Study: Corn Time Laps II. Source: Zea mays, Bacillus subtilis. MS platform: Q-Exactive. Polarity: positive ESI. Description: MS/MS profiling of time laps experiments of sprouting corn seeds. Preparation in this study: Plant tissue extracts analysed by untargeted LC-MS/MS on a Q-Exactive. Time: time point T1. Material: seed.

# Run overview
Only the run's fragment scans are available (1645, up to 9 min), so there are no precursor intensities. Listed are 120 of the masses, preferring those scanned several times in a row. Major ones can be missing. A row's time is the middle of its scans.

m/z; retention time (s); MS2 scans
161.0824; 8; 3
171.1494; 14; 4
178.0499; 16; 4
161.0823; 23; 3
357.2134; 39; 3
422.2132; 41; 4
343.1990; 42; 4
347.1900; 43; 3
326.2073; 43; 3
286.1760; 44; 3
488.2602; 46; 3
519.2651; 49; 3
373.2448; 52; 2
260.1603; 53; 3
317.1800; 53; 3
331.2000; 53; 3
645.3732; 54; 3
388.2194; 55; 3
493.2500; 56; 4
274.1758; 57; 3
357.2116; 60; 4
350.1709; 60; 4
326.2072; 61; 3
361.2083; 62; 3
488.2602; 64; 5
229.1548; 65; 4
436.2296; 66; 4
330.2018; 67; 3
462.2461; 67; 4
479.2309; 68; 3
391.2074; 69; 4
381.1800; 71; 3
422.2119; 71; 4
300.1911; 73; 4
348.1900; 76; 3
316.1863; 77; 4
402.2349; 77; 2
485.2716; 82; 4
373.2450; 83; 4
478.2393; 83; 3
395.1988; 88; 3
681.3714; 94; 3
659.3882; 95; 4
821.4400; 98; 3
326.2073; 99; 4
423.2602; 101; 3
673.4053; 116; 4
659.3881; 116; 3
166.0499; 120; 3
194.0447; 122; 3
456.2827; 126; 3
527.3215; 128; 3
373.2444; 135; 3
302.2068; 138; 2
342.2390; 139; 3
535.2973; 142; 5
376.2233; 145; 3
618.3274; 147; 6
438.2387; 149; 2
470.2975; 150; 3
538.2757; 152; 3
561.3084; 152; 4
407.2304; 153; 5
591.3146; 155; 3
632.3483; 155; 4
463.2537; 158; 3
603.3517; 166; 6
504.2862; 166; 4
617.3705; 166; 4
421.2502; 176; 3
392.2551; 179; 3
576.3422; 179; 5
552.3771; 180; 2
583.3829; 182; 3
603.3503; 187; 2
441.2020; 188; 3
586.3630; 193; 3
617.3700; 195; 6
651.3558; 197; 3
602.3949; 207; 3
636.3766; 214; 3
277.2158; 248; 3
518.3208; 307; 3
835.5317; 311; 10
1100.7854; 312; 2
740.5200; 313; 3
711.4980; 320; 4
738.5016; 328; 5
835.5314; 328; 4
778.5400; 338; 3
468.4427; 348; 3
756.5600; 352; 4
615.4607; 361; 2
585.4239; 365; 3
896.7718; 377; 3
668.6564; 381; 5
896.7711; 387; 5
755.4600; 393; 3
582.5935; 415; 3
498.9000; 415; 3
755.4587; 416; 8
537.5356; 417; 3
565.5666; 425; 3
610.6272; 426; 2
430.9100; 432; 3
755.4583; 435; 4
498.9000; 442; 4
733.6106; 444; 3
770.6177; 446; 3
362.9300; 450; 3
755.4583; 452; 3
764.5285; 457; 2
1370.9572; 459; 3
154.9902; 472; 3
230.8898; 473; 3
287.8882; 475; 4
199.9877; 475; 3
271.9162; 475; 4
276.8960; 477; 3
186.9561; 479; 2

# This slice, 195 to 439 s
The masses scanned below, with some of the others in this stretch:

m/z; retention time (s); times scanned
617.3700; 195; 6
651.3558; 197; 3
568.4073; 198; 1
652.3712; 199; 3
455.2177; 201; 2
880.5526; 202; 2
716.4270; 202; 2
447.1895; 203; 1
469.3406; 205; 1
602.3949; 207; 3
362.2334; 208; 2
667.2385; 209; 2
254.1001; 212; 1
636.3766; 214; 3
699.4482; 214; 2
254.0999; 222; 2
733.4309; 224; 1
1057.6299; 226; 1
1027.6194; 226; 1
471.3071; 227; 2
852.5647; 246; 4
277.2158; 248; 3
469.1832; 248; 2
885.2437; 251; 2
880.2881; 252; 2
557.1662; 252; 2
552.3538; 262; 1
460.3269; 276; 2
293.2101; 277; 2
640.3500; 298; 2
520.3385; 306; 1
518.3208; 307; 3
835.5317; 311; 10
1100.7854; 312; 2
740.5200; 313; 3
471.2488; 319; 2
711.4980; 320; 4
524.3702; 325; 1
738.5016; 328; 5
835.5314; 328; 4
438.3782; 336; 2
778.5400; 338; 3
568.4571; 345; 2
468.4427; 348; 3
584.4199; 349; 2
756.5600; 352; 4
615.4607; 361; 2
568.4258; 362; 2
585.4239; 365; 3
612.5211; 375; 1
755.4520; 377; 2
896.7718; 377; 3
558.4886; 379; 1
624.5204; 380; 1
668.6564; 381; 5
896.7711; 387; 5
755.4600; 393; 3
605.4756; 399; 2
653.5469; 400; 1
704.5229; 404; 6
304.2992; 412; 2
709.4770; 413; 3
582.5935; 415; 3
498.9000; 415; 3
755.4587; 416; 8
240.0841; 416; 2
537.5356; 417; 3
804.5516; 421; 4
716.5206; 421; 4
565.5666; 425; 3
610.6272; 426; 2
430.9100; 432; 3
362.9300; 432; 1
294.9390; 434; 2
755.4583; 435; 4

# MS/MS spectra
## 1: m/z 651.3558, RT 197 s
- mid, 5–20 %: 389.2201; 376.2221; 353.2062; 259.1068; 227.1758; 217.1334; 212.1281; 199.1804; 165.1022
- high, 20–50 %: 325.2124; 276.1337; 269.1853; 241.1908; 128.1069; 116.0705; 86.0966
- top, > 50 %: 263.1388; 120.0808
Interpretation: Low-mass fragments fit 120.0808 C8H10N+, 116.0705 C5H10NO2+, 86.0966 C5H12N+. Commonly read as 120.0808 (phenylalanine immonium), 86.0966 (leucine or isoleucine immonium), though other structures fit.

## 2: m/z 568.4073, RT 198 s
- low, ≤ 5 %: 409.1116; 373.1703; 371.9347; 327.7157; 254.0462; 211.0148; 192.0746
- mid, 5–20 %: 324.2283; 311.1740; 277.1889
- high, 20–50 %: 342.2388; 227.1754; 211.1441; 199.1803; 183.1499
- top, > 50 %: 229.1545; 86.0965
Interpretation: C29H54N5O6+; most likely C29H53N5O6 as [M+H]+. No structure assigned.
Peak assignments: m/z 342.2388 C17H32N3O4+ | m/z 324.2283 C17H30N3O3+ | m/z 229.1545 C11H21N2O3+ | m/z 227.1754 C12H23N2O2+ | m/z 211.1441 C11H19N2O2+ | m/z 199.1803 C11H23N2O+ | m/z 183.1499 C10H19N2O+ | m/z 86.0965 C5H12N+

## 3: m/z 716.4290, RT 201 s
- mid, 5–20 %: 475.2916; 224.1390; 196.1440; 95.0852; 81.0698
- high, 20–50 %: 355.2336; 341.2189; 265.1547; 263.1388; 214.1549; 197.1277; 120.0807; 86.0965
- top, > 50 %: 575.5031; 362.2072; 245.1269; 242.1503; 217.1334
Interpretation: Low-mass fragments fit 120.0807 C8H10N+, 95.0852 C7H11+, 86.0965 C5H12N+, 81.0698 C6H9+. Commonly read as 120.0807 (phenylalanine immonium), 86.0965 (leucine or isoleucine immonium), though other structures fit.

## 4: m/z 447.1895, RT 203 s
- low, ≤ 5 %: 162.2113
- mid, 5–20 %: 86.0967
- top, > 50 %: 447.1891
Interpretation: C24H28N2NaO5+; most likely C24H28N2O5 as [M+Na]+. No structure assigned. Another ion of the same compound would help confirm this.
Peak assignments: m/z 447.1891 C24H28N2NaO5+ precursor | m/z 86.0967 C5H12N+

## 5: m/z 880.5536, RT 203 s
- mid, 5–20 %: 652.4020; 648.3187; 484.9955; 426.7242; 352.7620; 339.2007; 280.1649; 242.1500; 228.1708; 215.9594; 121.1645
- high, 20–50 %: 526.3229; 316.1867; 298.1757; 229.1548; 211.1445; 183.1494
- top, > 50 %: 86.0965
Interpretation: Tentative composition C42H74N9O11+.
Peak assignments: m/z 280.1649 C14H22N3O3+ | m/z 242.1500 C11H20N3O3+ | m/z 229.1548 C11H21N2O3+ | m/z 228.1708 C11H22N3O2+ | m/z 211.1445 C11H19N2O2+ | m/z 183.1494 C10H19N2O+ | m/z 86.0965 C5H12N+

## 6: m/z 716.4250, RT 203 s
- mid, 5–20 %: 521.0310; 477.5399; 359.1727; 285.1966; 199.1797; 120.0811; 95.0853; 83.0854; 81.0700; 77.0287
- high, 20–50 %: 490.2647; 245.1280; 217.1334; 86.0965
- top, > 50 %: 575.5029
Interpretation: Low-mass fragments fit 120.0811 C8H10N+, 95.0853 C7H11+, 86.0965 C5H12N+, 83.0854 C6H11+, 81.0700 C6H9+. Commonly read as 86.0965 (leucine or isoleucine immonium), though other structures fit.

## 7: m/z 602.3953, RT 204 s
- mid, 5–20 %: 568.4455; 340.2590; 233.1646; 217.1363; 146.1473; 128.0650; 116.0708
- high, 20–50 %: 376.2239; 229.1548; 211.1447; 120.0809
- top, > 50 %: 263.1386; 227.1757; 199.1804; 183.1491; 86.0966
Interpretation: C32H52N5O6+; most likely C32H51N5O6 as [M+H]+. No structure assigned. This scan alone may not settle the call.
Peak assignments: m/z 376.2239 C20H30N3O4+ | m/z 340.2590 C18H34N3O3+ | m/z 263.1386 C14H19N2O3+ | m/z 233.1646 C14H21N2O+ | m/z 229.1548 C11H21N2O3+ | m/z 227.1757 C12H23N2O2+ | m/z 211.1447 C11H19N2O2+ | m/z 199.1804 C11H23N2O+ | m/z 183.1491 C10H19N2O+ | m/z 120.0809 C8H10N+ | m/z 116.0708 C5H10NO2+ | m/z 86.0966 C5H12N+

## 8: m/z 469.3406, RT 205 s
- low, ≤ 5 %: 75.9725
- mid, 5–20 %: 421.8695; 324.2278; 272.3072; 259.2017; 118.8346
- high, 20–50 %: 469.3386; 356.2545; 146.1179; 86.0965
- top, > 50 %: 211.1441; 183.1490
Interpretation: C24H45N4O5+; most likely C24H44N4O5 as [M+H]+. No structure assigned. Likely class: Polypeptides.
Peak assignments: m/z 469.3386 C24H45N4O5+ precursor | m/z 356.2545 C18H34N3O4+ | m/z 324.2278 C17H30N3O3+ | m/z 272.3072 C16H38N3+ | m/z 259.2017 C13H27N2O3+ | m/z 211.1441 C11H19N2O2+ | m/z 183.1490 C10H19N2O+ | m/z 146.1179 C7H16NO2+ | m/z 86.0965 C5H12N+
Ranked candidates for C24H44N4O5 [M+H]+: CCC(C)C(NC(=O)C(CC(C)C)NC(=O)C1CCCN1)C(=O)NC(CC(C)C)C(=O)OC: 0.10 | COC(=O)C(CC(C)C)NC(=O)C(CC(C)C)NC(=O)C1CCCN1C(=O)C(N)CC(C)C (in silico): 0.09 | something else: 0.81

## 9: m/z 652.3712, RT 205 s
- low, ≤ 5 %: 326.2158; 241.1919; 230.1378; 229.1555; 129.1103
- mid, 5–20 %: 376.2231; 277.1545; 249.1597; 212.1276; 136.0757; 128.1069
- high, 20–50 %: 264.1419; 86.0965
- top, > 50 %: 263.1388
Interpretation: C35H50N5O7+; most likely C35H49N5O7 as [M+H]+. No structure assigned.
Peak assignments: m/z 376.2231 C20H30N3O4+ | m/z 277.1545 C15H21N2O3+ | m/z 263.1388 C14H19N2O3+ | m/z 249.1597 C14H21N2O2+ | m/z 212.1276 C11H18NO3+ | m/z 136.0757 C8H10NO+ | m/z 128.1069 C7H14NO+ | m/z 86.0965 C5H12N+
Ranked candidates for C35H49N5O7 [M+H]+: CC(C)CC(NC(=O)C(N)Cc1ccc(O)cc1)C(=O)NC(CC(C)C)C(=O)N1CCCC1C(=O)NC(Cc1ccccc1)C(=O)O (in silico): 0.05 | CCC(C)C(NC(=O)C(N)Cc1ccc(O)cc1)C(=O)NC(CC(C)C)C(=O)N1CCCC1C(=O)NC(Cc1ccccc1)C(=O)O (in silico): 0.04 | CCC(C)C(NC(=O)C(N)Cc1ccc(O)cc1)C(=O)NC(C(=O)N1CCCC1C(=O)NC(Cc1ccccc1)C(=O)O)C(C)CC (in silico): 0.03 | something else: 0.88

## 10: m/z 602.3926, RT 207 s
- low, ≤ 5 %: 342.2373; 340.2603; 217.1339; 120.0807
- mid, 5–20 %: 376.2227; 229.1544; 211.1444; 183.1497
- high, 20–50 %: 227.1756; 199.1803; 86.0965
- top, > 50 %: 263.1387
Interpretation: C32H52N5O6+; most likely C32H51N5O6 as [M+H]+. No structure assigned. Likely class: Polypeptides. This scan alone may not settle the call.
Peak assignments: m/z 376.2227 C20H30N3O4+ | m/z 263.1387 C14H19N2O3+ | m/z 229.1544 C11H21N2O3+ | m/z 227.1756 C12H23N2O2+ | m/z 211.1444 C11H19N2O2+ | m/z 199.1803 C11H23N2O+ | m/z 183.1497 C10H19N2O+ | m/z 86.0965 C5H12N+

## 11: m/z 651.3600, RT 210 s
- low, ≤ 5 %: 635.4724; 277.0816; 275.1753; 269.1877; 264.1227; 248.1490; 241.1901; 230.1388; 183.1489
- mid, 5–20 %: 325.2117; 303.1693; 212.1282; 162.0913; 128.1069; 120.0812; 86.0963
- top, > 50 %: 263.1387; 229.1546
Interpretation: Low-mass fragments fit 120.0812 C8H10N+, 86.0963 C5H12N+. Commonly read as 120.0812 (phenylalanine immonium), 86.0963 (leucine or isoleucine immonium), though other structures fit.

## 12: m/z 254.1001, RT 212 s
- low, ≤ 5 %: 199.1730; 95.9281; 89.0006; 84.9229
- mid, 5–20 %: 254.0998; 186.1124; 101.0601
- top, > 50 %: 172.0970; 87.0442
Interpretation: Tentatively 2-[acetyl(2-acetyloxyethyl)amino]ethyl acetate, CC(=O)OCCN(CCOC(C)=O)C(C)=O (C10H17NO5, [M+Na]+). Likely class: Carboxylic acids and derivatives.
Peak assignments: m/z 254.0998 C10H17NNaO5+ precursor | m/z 186.1124 C9H16NO3+ (loss of CHNaO2) | m/z 172.0970 C8H14NO3+ (loss of C2H3NaO2) | m/z 101.0601 C5H9O2+ | m/z 87.0442 C4H7O2+
Ranked candidates for C10H17NO5 [M+Na]+: 2-[acetyl(2-acetyloxyethyl)amino]ethyl acetate, CC(=O)OCCN(CCOC(C)=O)C(C)=O: 0.65 | something else: 0.35

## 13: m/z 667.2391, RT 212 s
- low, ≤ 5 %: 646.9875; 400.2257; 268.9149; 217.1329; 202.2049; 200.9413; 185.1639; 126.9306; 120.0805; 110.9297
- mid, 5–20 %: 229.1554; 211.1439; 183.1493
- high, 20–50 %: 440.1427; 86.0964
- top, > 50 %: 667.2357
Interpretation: Low-mass fragments fit 120.0805 C8H10N+, 86.0964 C5H12N+. Commonly read as 120.0805 (phenylalanine immonium), 86.0964 (leucine or isoleucine immonium), though other structures fit.

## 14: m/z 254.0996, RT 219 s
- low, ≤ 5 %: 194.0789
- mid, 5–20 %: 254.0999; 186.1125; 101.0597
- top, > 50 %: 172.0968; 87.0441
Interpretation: Tentatively 2-[acetyl(2-acetyloxyethyl)amino]ethyl acetate, CC(=O)OCCN(CCOC(C)=O)C(C)=O (C10H17NO5, [M+Na]+).
Peak assignments: m/z 254.0999 C10H17NNaO5+ precursor | m/z 194.0789 C8H13NNaO3+ (loss of C2H4O2) | m/z 186.1125 C9H16NO3+ (loss of CHNaO2) | m/z 172.0968 C8H14NO3+ (loss of C2H3NaO2) | m/z 101.0597 C5H9O2+ | m/z 87.0441 C4H7O2+
Ranked candidates for C10H17NO5 [M+Na]+: 2-[acetyl(2-acetyloxyethyl)amino]ethyl acetate, CC(=O)OCCN(CCOC(C)=O)C(C)=O: 0.65 | something else: 0.35

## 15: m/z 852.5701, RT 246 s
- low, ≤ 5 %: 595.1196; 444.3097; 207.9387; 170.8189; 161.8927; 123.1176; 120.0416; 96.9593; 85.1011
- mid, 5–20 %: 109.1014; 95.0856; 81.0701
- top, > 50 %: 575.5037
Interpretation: Low-mass fragments fit 109.1014 C8H13+, 95.0856 C7H11+, 81.0701 C6H9+.

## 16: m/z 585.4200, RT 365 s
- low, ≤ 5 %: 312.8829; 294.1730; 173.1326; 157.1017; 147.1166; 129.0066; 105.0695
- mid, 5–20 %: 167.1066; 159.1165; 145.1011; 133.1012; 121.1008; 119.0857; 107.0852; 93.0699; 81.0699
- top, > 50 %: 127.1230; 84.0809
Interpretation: Low-mass fragments fit 159.1165 C12H15+, 145.1011 C11H13+, 133.1012 C10H13+, 127.1230 C7H15N2+, 121.1008 C9H13+, 119.0857 C9H11+, 107.0852 C8H11+, 93.0699 C7H9+, 84.0809 C5H10N+, 81.0699 C6H9+. Commonly read as 84.0809 (lysine or pipecolate immonium), though other structures fit.

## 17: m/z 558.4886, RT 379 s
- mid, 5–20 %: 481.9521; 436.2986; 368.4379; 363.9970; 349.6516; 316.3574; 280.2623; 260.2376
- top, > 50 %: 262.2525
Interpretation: C36H64NO3+; most likely C36H63NO3 as [M+H]+. No structure assigned. Likely class: Fatty Acyls.
Peak assignments: m/z 280.2623 C18H34NO+ | m/z 262.2525 C18H32N+ | m/z 260.2376 C18H30N+

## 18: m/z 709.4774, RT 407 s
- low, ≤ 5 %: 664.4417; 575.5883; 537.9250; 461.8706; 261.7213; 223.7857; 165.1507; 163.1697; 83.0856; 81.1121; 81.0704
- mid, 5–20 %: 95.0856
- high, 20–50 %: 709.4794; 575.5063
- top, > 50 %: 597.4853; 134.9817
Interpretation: C38H71NaO8P+; most likely C38H71O8P as [M+Na]+. No structure assigned. Likely class: Glycerophospholipids.
Peak assignments: m/z 709.4794 C38H71NaO8P+ precursor | m/z 575.5063 C37H67O4+ | m/z 134.9817 CH5NaO4P+ | m/z 95.0856 C7H11+ | m/z 83.0856 C6H11+ | m/z 81.0704 C6H9+

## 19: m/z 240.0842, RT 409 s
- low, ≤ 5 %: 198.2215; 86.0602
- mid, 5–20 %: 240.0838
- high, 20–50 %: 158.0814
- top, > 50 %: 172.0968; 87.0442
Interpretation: C9H15NNaO5+; most likely C9H15NO5 as [M+Na]+. No structure assigned. Another ion of the same compound would help confirm this.
Peak assignments: m/z 240.0838 C9H15NNaO5+ precursor | m/z 172.0968 C8H14NO3+ (loss of CHNaO2) | m/z 158.0814 C7H12NO3+ (loss of C2H3NaO2) | m/z 87.0442 C4H7O2+

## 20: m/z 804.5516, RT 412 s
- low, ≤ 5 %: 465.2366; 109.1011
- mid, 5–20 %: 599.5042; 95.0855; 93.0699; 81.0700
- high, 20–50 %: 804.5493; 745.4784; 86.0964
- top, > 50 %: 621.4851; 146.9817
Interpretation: Composition C44H80NNaO8P+; not identified further. Likely class: Glycerophospholipids.
Peak assignments: m/z 804.5493 C44H80NNaO8P+ precursor | m/z 745.4784 C41H71NaO8P+ (loss of C3H9N) | m/z 146.9817 C2H5NaO4P+ | m/z 109.1011 C8H13+ | m/z 95.0855 C7H11+ | m/z 93.0699 C7H9+ | m/z 86.0964 C5H12N+ | m/z 81.0700 C6H9+

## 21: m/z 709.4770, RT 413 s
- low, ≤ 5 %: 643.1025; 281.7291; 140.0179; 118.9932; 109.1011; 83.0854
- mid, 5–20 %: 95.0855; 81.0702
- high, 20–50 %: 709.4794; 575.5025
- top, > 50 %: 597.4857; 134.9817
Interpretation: C38H71NaO8P+; most likely C38H71O8P as [M+Na]+. No structure assigned.
Peak assignments: m/z 709.4794 C38H71NaO8P+ precursor | m/z 134.9817 CH5NaO4P+ | m/z 109.1011 C8H13+ | m/z 95.0855 C7H11+ | m/z 81.0702 C6H9+

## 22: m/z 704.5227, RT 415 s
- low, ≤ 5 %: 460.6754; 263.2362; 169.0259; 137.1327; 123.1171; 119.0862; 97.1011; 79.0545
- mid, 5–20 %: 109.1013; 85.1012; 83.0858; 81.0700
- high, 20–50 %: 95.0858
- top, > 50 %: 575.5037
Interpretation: Composition C38H75NO8P+; not identified further. Likely class: Glycerophospholipids.
Peak assignments: m/z 575.5037 C37H67O4+ | m/z 169.0259 C4H10O5P+ | m/z 137.1327 C10H17+ | m/z 109.1013 C8H13+ | m/z 95.0858 C7H11+ | m/z 85.1012 C6H13+ | m/z 83.0858 C6H11+ | m/z 81.0700 C6H9+

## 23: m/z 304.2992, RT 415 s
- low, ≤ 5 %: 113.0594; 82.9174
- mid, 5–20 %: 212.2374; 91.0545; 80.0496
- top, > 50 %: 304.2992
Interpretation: Composition C21H38N+; not identified further.
Peak assignments: m/z 304.2992 C21H38N+ precursor | m/z 212.2374 C14H30N+ (loss of C7H8) | m/z 91.0545 C7H7+ | m/z 80.0496 C5H6N+

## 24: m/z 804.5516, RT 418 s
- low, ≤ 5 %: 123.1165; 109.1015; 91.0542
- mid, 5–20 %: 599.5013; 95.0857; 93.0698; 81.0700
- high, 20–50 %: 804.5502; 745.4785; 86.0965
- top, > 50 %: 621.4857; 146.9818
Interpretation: Composition C44H80NNaO8P+; not identified further.
Peak assignments: m/z 804.5502 C44H80NNaO8P+ precursor | m/z 745.4785 C41H71NaO8P+ (loss of C3H9N) | m/z 146.9818 C2H5NaO4P+ | m/z 109.1015 C8H13+ | m/z 95.0857 C7H11+ | m/z 93.0698 C7H9+ | m/z 86.0965 C5H12N+ | m/z 81.0700 C6H9+

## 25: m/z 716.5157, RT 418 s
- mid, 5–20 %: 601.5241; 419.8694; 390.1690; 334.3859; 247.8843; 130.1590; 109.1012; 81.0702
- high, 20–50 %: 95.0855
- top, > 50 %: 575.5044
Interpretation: C39H75NO8P+; most likely C39H74NO8P as [M+H]+. No structure assigned. Likely class: Glycerophospholipids.
Peak assignments: m/z 575.5044 C37H67O4+ | m/z 130.1590 C8H20N+ | m/z 109.1012 C8H13+ | m/z 95.0855 C7H11+ | m/z 81.0702 C6H9+

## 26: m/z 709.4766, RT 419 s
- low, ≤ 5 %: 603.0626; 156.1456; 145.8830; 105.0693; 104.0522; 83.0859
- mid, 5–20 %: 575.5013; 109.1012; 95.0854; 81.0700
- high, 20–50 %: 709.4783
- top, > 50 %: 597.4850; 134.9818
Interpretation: C38H71NaO8P+; most likely C38H71O8P as [M+Na]+. No structure assigned.
Peak assignments: m/z 709.4783 C38H71NaO8P+ precursor | m/z 134.9818 CH5NaO4P+ | m/z 109.1012 C8H13+ | m/z 95.0854 C7H11+ | m/z 83.0859 C6H11+ | m/z 81.0700 C6H9+

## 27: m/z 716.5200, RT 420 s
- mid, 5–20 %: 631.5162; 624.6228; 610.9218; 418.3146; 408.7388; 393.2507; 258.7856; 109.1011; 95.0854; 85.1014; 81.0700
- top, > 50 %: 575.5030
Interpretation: Level 3: PE 34:2 | C39H74NO8P | [M+H]+.
Peak assignments: m/z 575.5030 C37H67O4+ | m/z 109.1011 C8H13+ | m/z 95.0854 C7H11+ | m/z 85.1014 C6H13+ | m/z 81.0700 C6H9+

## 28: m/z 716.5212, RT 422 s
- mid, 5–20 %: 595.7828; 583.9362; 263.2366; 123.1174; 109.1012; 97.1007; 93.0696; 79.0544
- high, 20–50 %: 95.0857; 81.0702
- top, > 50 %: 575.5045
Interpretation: Lipid: PE 34:2 (C39H74NO8P, [M+H]+).
Peak assignments: m/z 575.5045 C37H67O4+ | m/z 263.2366 C18H31O+ | m/z 123.1174 C9H15+ | m/z 109.1012 C8H13+ | m/z 97.1007 C7H13+ | m/z 95.0857 C7H11+ | m/z 93.0696 C7H9+ | m/z 81.0702 C6H9+ | m/z 79.0544 C6H7+

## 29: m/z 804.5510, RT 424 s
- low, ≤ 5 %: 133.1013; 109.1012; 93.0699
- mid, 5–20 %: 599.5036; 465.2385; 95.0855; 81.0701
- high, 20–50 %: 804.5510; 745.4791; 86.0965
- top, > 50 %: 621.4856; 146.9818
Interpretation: Composition C44H80NNaO8P+; not identified further. Likely class: Glycerophospholipids.
Peak assignments: m/z 804.5510 C44H80NNaO8P+ precursor | m/z 745.4791 C41H71NaO8P+ (loss of C3H9N) | m/z 146.9818 C2H5NaO4P+ | m/z 109.1012 C8H13+ | m/z 95.0855 C7H11+ | m/z 93.0699 C7H9+ | m/z 86.0965 C5H12N+ | m/z 81.0701 C6H9+

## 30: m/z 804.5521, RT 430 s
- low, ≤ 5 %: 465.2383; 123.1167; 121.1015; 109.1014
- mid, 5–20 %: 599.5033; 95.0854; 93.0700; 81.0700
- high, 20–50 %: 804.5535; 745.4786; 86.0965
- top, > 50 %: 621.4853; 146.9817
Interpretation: Composition C44H80NNaO8P+; not identified further.
Peak assignments: m/z 804.5535 C44H80NNaO8P+ precursor | m/z 745.4786 C41H71NaO8P+ (loss of C3H9N) | m/z 146.9817 C2H5NaO4P+ | m/z 109.1014 C8H13+ | m/z 95.0854 C7H11+ | m/z 93.0700 C7H9+ | m/z 86.0965 C5H12N+ | m/z 81.0700 C6H9+

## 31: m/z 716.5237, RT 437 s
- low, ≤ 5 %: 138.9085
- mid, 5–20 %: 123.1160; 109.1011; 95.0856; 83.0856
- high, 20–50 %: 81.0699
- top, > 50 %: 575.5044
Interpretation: PE 34:2, C39H74NO8P, [M+H]+; phosphatidylethanolamine by its class-specific fragments.
Peak assignments: m/z 575.5044 C37H67O4+ | m/z 123.1160 C9H15+ | m/z 109.1011 C8H13+ | m/z 95.0856 C7H11+ | m/z 83.0856 C6H11+ | m/z 81.0699 C6H9+

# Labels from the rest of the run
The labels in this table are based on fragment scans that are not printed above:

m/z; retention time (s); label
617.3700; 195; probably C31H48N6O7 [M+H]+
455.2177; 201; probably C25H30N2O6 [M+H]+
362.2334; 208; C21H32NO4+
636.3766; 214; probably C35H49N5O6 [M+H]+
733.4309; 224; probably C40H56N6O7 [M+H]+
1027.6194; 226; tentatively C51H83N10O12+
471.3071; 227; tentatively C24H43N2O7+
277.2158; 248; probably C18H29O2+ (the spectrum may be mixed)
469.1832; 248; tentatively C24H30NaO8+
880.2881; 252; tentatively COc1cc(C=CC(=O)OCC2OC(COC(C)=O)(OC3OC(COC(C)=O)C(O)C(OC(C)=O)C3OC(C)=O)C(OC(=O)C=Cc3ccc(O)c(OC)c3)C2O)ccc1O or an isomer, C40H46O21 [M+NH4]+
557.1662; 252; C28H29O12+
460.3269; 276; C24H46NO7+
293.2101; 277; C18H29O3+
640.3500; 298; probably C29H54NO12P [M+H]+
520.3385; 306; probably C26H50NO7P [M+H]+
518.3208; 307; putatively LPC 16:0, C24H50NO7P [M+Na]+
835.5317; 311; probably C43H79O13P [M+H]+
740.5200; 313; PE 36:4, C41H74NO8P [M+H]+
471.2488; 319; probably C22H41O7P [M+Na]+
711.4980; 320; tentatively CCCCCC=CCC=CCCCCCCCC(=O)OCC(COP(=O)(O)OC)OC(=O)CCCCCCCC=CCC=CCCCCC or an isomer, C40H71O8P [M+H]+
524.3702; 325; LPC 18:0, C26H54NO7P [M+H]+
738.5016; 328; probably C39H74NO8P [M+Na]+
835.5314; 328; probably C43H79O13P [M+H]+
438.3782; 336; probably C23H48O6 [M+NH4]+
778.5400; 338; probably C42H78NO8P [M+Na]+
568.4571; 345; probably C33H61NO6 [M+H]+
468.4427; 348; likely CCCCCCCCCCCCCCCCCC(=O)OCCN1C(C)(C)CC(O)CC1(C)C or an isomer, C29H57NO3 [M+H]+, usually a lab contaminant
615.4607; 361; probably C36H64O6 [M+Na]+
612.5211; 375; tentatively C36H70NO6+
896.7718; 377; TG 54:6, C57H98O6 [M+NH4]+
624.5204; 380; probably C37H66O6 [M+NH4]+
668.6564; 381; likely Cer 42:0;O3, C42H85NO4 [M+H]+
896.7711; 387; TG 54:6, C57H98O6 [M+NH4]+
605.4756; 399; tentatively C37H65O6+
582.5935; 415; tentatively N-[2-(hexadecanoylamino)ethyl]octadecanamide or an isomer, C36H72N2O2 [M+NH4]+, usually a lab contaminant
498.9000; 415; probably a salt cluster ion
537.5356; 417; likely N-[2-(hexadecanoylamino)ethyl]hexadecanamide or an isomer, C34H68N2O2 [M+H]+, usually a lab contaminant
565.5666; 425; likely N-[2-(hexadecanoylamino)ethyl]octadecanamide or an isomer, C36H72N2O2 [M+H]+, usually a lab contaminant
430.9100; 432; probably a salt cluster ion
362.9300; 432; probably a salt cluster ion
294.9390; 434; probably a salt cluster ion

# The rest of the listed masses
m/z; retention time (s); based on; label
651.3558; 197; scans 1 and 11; no label
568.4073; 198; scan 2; probably C29H53N5O6 [M+H]+
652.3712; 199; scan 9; probably C35H49N5O7 [M+H]+
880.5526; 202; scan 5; tentatively C42H74N9O11+
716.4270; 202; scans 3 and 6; no label
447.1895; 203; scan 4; probably C24H28N2O5 [M+Na]+
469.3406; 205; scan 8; probably C24H44N4O5 [M+H]+
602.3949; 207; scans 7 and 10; probably C32H51N5O6 [M+H]+
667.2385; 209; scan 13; no label
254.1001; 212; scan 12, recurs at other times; tentatively 2-[acetyl(2-acetyloxyethyl)amino]ethyl acetate, C10H17NO5 [M+Na]+, usually a lab contaminant (perhaps background, or a peak's tail)
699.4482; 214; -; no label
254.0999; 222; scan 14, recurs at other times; tentatively 2-[acetyl(2-acetyloxyethyl)amino]ethyl acetate, C10H17NO5 [M+Na]+, usually a lab contaminant (perhaps background, or a peak's tail)
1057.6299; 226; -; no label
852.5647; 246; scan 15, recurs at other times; no label (perhaps background, or a peak's tail)
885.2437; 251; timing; probably [M+Na]+ of the molecule that gives 880.2881 (C40H46O21)
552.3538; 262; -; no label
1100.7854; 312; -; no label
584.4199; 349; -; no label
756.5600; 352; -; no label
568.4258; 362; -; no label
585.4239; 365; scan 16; no label
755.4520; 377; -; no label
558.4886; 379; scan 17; probably C36H63NO3 [M+H]+
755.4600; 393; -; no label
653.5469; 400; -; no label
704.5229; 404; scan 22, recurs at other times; C38H75NO8P+ (perhaps background, or a peak's tail)
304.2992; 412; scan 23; C21H38N+
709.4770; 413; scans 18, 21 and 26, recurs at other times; probably C38H71O8P [M+Na]+ (perhaps background, or a peak's tail)
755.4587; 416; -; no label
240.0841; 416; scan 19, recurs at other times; probably C9H15NO5 [M+Na]+ (perhaps background, or a peak's tail)
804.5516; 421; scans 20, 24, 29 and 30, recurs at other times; C44H80NNaO8P+ (perhaps background, or a peak's tail)
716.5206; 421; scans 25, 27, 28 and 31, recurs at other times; PE 34:2, C39H74NO8P [M+H]+ (perhaps background, or a peak's tail)
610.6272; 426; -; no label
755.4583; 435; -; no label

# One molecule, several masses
- At 252 s, 2 masses probably come from one molecule, tentatively COc1cc(C=CC(=O)OCC2OC(COC(C)=O)(OC3OC(COC(C)=O)C(O)C(OC(C)=O)C3OC(C)=O)C(OC(=O)C=Cc3ccc(O)c(OC)c3)C2O)ccc1O or an isomer (C40H46O21): 880.2881 [M+NH4]+ and 885.2437 [M+Na]+.